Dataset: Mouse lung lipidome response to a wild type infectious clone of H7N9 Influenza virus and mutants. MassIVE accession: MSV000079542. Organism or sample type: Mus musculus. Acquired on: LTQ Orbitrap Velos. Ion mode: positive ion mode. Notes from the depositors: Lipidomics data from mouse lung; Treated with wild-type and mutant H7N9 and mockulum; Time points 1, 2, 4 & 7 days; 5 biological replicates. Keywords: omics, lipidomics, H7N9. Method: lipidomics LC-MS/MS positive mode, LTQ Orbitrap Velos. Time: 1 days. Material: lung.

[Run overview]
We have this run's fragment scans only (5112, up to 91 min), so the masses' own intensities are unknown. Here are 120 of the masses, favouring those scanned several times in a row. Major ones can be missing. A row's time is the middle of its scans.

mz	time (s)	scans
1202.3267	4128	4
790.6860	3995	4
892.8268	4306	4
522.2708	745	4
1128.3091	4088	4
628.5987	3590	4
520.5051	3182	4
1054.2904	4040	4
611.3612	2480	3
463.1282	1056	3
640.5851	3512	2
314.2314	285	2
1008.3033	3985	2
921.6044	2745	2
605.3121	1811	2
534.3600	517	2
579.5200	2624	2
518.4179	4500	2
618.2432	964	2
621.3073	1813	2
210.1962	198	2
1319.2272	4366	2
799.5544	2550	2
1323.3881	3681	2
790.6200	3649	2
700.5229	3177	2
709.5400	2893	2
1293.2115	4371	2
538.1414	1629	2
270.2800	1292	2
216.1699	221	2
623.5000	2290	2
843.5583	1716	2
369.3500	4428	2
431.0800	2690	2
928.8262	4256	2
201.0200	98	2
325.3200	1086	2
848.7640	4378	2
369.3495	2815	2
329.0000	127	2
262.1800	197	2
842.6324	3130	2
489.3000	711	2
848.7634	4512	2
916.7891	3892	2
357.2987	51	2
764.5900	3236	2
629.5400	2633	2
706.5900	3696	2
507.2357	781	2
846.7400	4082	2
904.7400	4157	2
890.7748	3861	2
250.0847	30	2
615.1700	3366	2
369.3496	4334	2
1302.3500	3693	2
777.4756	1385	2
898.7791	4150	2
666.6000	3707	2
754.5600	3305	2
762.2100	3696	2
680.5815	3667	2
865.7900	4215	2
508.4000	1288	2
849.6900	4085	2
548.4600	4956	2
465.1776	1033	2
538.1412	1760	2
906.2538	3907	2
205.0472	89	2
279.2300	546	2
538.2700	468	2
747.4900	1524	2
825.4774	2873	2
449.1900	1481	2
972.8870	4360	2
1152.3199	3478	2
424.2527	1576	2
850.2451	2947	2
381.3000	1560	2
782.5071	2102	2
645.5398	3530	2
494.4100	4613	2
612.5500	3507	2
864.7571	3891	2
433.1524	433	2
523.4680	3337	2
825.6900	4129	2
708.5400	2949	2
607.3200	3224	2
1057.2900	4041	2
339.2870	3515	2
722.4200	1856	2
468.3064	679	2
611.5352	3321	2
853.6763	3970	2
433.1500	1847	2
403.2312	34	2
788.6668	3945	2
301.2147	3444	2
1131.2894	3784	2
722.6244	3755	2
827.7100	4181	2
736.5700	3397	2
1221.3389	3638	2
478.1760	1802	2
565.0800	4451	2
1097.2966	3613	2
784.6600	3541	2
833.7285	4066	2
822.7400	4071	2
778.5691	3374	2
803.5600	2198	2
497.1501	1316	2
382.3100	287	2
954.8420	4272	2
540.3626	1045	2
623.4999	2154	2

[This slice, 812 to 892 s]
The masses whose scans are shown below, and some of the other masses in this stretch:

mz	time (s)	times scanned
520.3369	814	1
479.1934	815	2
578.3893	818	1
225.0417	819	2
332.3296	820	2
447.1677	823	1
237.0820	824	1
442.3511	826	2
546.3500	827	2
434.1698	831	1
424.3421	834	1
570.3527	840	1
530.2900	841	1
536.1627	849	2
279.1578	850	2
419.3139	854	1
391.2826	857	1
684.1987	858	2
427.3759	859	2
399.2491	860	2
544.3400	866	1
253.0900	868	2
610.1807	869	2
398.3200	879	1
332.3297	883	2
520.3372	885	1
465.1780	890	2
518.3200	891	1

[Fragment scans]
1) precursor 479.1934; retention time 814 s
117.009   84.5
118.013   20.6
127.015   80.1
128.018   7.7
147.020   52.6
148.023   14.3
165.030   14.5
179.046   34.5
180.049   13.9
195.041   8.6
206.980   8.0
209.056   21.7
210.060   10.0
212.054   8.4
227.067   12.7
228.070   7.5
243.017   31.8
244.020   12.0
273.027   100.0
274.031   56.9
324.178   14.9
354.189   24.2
Ion C21H37O8P2+, likely [M+H]+ of C21H36O8P2; structure open. A better scan would help confirm this.
Peak formulas, by exact mass:
273.027 C7H15O7P2+
243.017 C6H13O6P2+
209.056 C7H14O5P+
206.980 C2H9O7P2+
195.041 C6H12O5P+
179.046 C6H12O4P+
165.030 C5H10O4P+
147.020 C5H8O3P+
127.015 C2H8O4P+
Ranked candidates for C21H36O8P2 [M+H]+:
COP(=O)(OC)OCC1(CO)COP(Oc2ccc(C(C)(C)C)cc2C(C)(C)C)OC1 (in silico) 10%
other 90%

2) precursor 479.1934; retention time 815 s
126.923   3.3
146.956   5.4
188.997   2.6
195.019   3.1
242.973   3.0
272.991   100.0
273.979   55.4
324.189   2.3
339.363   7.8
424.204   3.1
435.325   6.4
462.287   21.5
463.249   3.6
Ion C21H37O8P2+, likely [M+H]+ of C21H36O8P2; structure open. A better scan would help confirm this.
Peak formulas, by exact mass:
272.991 C6H11O8P2+
Ranked candidates for C21H36O8P2 [M+H]+:
COP(=O)(OC)OCC1(CO)COP(Oc2ccc(C(C)(C)C)cc2C(C)(C)C)OC1 (in silico) 10%
other 90%

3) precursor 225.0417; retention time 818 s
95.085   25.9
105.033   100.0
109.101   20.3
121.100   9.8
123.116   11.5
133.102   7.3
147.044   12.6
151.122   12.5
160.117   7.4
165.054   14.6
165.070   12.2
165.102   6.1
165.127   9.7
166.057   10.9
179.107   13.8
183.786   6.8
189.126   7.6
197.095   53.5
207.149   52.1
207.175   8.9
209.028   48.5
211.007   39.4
Unassigned.

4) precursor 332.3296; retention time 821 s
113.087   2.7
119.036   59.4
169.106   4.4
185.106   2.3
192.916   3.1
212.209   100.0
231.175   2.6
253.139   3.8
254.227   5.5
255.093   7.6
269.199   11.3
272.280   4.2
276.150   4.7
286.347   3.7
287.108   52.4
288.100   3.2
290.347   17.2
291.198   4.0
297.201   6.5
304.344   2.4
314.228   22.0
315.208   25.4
The ion is C23H42N+. A better scan would help confirm this. Much of the strong signal is not assigned to this ion.

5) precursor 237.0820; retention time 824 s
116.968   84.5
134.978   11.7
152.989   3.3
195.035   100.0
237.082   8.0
Likely inorganic or metal-containing ion.

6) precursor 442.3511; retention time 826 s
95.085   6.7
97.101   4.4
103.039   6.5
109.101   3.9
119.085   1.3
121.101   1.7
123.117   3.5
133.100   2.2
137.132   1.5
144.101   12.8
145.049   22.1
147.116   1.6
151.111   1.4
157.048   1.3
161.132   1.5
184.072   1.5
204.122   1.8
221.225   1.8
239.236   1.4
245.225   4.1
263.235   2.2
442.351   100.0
Tentative composition C25H48NO5+.
Peak formulas, by exact mass:
442.351 C25H48NO5+ (precursor)
263.235 C18H31O+
239.236 C16H31O+
221.225 C16H29+
204.122 C9H18NO4+
161.132 C12H17+
157.048 C7H9O4+
151.111 C10H15O+
147.116 C11H15+
145.049 C6H9O4+
144.101 C7H14NO2+
137.132 C10H17+
133.100 C10H13+
123.117 C9H15+
121.101 C9H13+
119.085 C9H11+
109.101 C8H13+
103.039 C4H7O3+
97.101 C7H13+
95.085 C7H11+

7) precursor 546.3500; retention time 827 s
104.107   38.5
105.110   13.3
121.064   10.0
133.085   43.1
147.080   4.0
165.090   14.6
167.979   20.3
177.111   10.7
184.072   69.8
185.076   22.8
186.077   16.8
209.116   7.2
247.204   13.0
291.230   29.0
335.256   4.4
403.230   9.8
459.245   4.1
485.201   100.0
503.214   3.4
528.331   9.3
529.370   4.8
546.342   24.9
Tentative composition C26H54NNaO7P+. Likely class: Glycerophospholipids.
Peak formulas, by exact mass:
459.245 C21H41NaO7P+ (loss of C5H13N)
335.256 C19H36NaO3+
291.230 C19H31O2+
247.204 C17H27O+
209.116 C12H17O3+
165.090 C10H13O2+
121.064 C8H9O+
104.107 C5H14NO+

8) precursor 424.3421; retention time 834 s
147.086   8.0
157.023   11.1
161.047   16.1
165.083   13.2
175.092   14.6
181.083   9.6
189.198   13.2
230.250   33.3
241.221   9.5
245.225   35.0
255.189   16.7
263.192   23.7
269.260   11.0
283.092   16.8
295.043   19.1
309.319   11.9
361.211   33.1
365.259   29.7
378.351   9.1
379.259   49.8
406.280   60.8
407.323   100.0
Tentative composition C25H46NO4+. A better scan would help confirm this. Much of the strong signal is not assigned to this ion.

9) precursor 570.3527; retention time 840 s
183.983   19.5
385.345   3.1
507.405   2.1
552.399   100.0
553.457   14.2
The ion is C30H53NO7P+. A better scan would help confirm this. Much of the strong signal is not assigned to this ion.

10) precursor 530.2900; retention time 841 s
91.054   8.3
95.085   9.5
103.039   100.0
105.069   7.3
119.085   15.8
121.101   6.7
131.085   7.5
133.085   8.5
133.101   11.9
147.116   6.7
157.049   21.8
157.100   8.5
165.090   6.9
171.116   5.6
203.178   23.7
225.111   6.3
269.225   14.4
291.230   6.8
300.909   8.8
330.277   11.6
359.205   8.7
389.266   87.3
Formula candidates: C30H44NO5S+, score 0.22. By mass alone: 171.116 C13H15+, 157.100 C12H13+, 147.116 C11H15+, 133.101 C10H13+, 133.085 C6H13O3+, 131.085 C10H11+, 121.101 C9H13+, 119.085 C9H11+, 105.069 C8H9+, 103.039 C4H7O3+, 95.085 C7H11+, 91.054 C7H7+.

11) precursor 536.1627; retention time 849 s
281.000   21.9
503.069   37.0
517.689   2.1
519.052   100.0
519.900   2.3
Likely siloxane background ion. A better scan would help confirm this.

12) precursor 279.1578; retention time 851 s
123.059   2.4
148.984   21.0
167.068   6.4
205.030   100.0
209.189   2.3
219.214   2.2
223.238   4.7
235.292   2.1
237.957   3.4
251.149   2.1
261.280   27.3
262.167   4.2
The ion is C16H23O4+. A better scan would help confirm this. Much of the strong signal is not assigned to this ion.

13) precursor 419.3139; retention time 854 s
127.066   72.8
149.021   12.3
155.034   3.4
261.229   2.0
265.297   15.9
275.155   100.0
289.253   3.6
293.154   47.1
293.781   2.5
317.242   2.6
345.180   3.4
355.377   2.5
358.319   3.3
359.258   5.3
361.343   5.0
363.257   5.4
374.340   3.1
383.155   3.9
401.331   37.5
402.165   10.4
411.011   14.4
Tentative composition C26H43O4+. A better scan would help confirm this. Much of the strong signal is not assigned to this ion.

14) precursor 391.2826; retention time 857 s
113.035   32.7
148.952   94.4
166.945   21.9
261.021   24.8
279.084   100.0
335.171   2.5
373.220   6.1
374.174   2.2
Tentative composition C24H39O4+. A better scan would help confirm this. Much of the strong signal is not assigned to this ion.

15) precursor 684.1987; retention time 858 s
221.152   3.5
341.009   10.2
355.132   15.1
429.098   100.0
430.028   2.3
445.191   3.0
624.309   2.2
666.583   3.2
Likely siloxane background ion. A better scan would help confirm this.

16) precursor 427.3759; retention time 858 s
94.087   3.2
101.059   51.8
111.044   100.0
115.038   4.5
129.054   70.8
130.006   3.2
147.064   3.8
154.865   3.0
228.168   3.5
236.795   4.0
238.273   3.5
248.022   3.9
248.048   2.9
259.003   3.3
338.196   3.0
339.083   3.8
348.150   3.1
Ion C26H51O4+, likely [M+H]+ of C26H50O4; structure open.
Peak formulas, by exact mass:
129.054 C6H9O3+
115.038 C5H7O3+
111.044 C6H7O2+
101.059 C5H9O2+
Ranked candidates for C26H50O4 [M+H]+:
bis(8-methylnonyl) hexanedioate, CC(C)CCCCCCCOC(=O)CCCCC(=O)OCCCCCCCC(C)C 21%
didecyl hexanedioate, CCCCCCCCCCOC(=O)CCCCC(=O)OCCCCCCCCCC 8%
bis(5-methyl-2-propan-2-ylhexyl) hexanedioate, CC(C)CCC(COC(=O)CCCCC(=O)OCC(CCC(C)C)C(C)C)C(C)C 3%
other 68%

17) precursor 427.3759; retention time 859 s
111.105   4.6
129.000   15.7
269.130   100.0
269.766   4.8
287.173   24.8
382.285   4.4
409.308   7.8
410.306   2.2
The ion is C26H51O4+. A better scan would help confirm this. Much of the strong signal is not assigned to this ion.

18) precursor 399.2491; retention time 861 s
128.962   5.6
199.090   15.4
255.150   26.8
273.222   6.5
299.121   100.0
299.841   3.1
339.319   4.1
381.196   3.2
The ion is C18H40O7P+. A better scan would help confirm this. Much of the strong signal is not assigned to this ion.

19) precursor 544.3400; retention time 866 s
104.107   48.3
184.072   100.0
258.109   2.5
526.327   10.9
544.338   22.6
Probably LPC 20:4, C28H50NO7P, as [M+H]+.
Peak formulas, by exact mass:
544.338 C28H51NO7P+ (precursor)
526.327 C28H49NO6P+ (loss of H2O)
184.072 C5H15NO4P+
104.107 C5H14NO+

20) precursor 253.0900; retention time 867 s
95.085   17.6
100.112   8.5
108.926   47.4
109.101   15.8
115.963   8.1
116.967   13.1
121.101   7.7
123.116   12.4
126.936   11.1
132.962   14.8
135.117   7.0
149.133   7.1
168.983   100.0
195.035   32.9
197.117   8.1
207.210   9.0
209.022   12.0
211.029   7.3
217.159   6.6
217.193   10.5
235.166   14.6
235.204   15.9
By mass alone: 149.133 C11H17+, 135.117 C10H15+, 123.116 C9H15+, 121.101 C9H13+, 109.101 C8H13+, 95.085 C7H11+.

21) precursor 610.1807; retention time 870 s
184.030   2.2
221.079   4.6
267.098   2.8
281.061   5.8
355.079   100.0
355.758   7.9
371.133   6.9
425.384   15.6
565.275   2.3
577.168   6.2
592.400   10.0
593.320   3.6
Likely siloxane background ion. A better scan would help confirm this.

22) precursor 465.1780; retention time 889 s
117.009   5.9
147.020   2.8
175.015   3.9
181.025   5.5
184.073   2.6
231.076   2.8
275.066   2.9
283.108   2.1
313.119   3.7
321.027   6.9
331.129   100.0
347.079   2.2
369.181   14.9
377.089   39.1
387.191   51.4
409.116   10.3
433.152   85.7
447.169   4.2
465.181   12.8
Formula candidates: C20H35O8P2+, score 0.53. Top candidate: [M+H]+ of C20H34O8P2. Under C20H35O8P2+: fragment formulas: 447.169 C20H33O7P2+, 433.152 C19H31O7P2+, 409.116 C16H27O8P2+, 377.089 C15H23O7P2+, 369.181 C19H30O5P+, 321.027 C11H15O7P2+, 181.025 C5H10O5P+. Neutral losses: CH4O to 433.152, C4H8 to 409.116.

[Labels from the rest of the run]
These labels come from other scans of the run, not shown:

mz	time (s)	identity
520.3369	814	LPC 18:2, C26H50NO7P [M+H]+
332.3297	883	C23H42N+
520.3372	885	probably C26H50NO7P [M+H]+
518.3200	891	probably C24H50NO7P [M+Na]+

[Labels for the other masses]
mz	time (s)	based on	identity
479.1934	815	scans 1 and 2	probably C21H36O8P2 [M+H]+
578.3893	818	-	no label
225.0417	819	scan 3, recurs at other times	no label (perhaps background, or a peak's tail)
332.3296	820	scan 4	probably C23H42N+ (the spectrum may be mixed)
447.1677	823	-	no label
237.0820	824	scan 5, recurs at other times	probably an inorganic or metal-containing ion (perhaps background, or a peak's tail)
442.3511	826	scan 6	tentatively C25H48NO5+
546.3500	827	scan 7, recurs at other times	tentatively C26H54NNaO7P+ (perhaps background, or a peak's tail)
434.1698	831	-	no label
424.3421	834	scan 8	tentatively C25H46NO4+ (the spectrum may be mixed)
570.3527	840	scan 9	probably C30H53NO7P+ (the spectrum may be mixed)
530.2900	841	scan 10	no label
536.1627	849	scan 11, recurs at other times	probably a siloxane background ion (perhaps background, or a peak's tail)
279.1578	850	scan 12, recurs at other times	probably C16H23O4+ (the spectrum may be mixed) (perhaps background, or a peak's tail)
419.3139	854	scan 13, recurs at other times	tentatively C26H43O4+ (the spectrum may be mixed) (perhaps background, or a peak's tail)
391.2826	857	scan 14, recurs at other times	tentatively C24H39O4+ (the spectrum may be mixed) (perhaps background, or a peak's tail)
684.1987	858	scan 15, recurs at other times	probably a siloxane background ion (perhaps background, or a peak's tail)
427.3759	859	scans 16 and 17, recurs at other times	probably C26H50O4 [M+H]+ (perhaps background, or a peak's tail)
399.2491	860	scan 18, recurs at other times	probably C18H40O7P+ (the spectrum may be mixed) (perhaps background, or a peak's tail)
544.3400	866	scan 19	likely LPC 20:4, C28H50NO7P [M+H]+
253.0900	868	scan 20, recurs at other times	no label (perhaps background, or a peak's tail)
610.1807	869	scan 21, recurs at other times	probably a siloxane background ion (perhaps background, or a peak's tail)
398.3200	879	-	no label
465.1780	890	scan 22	no label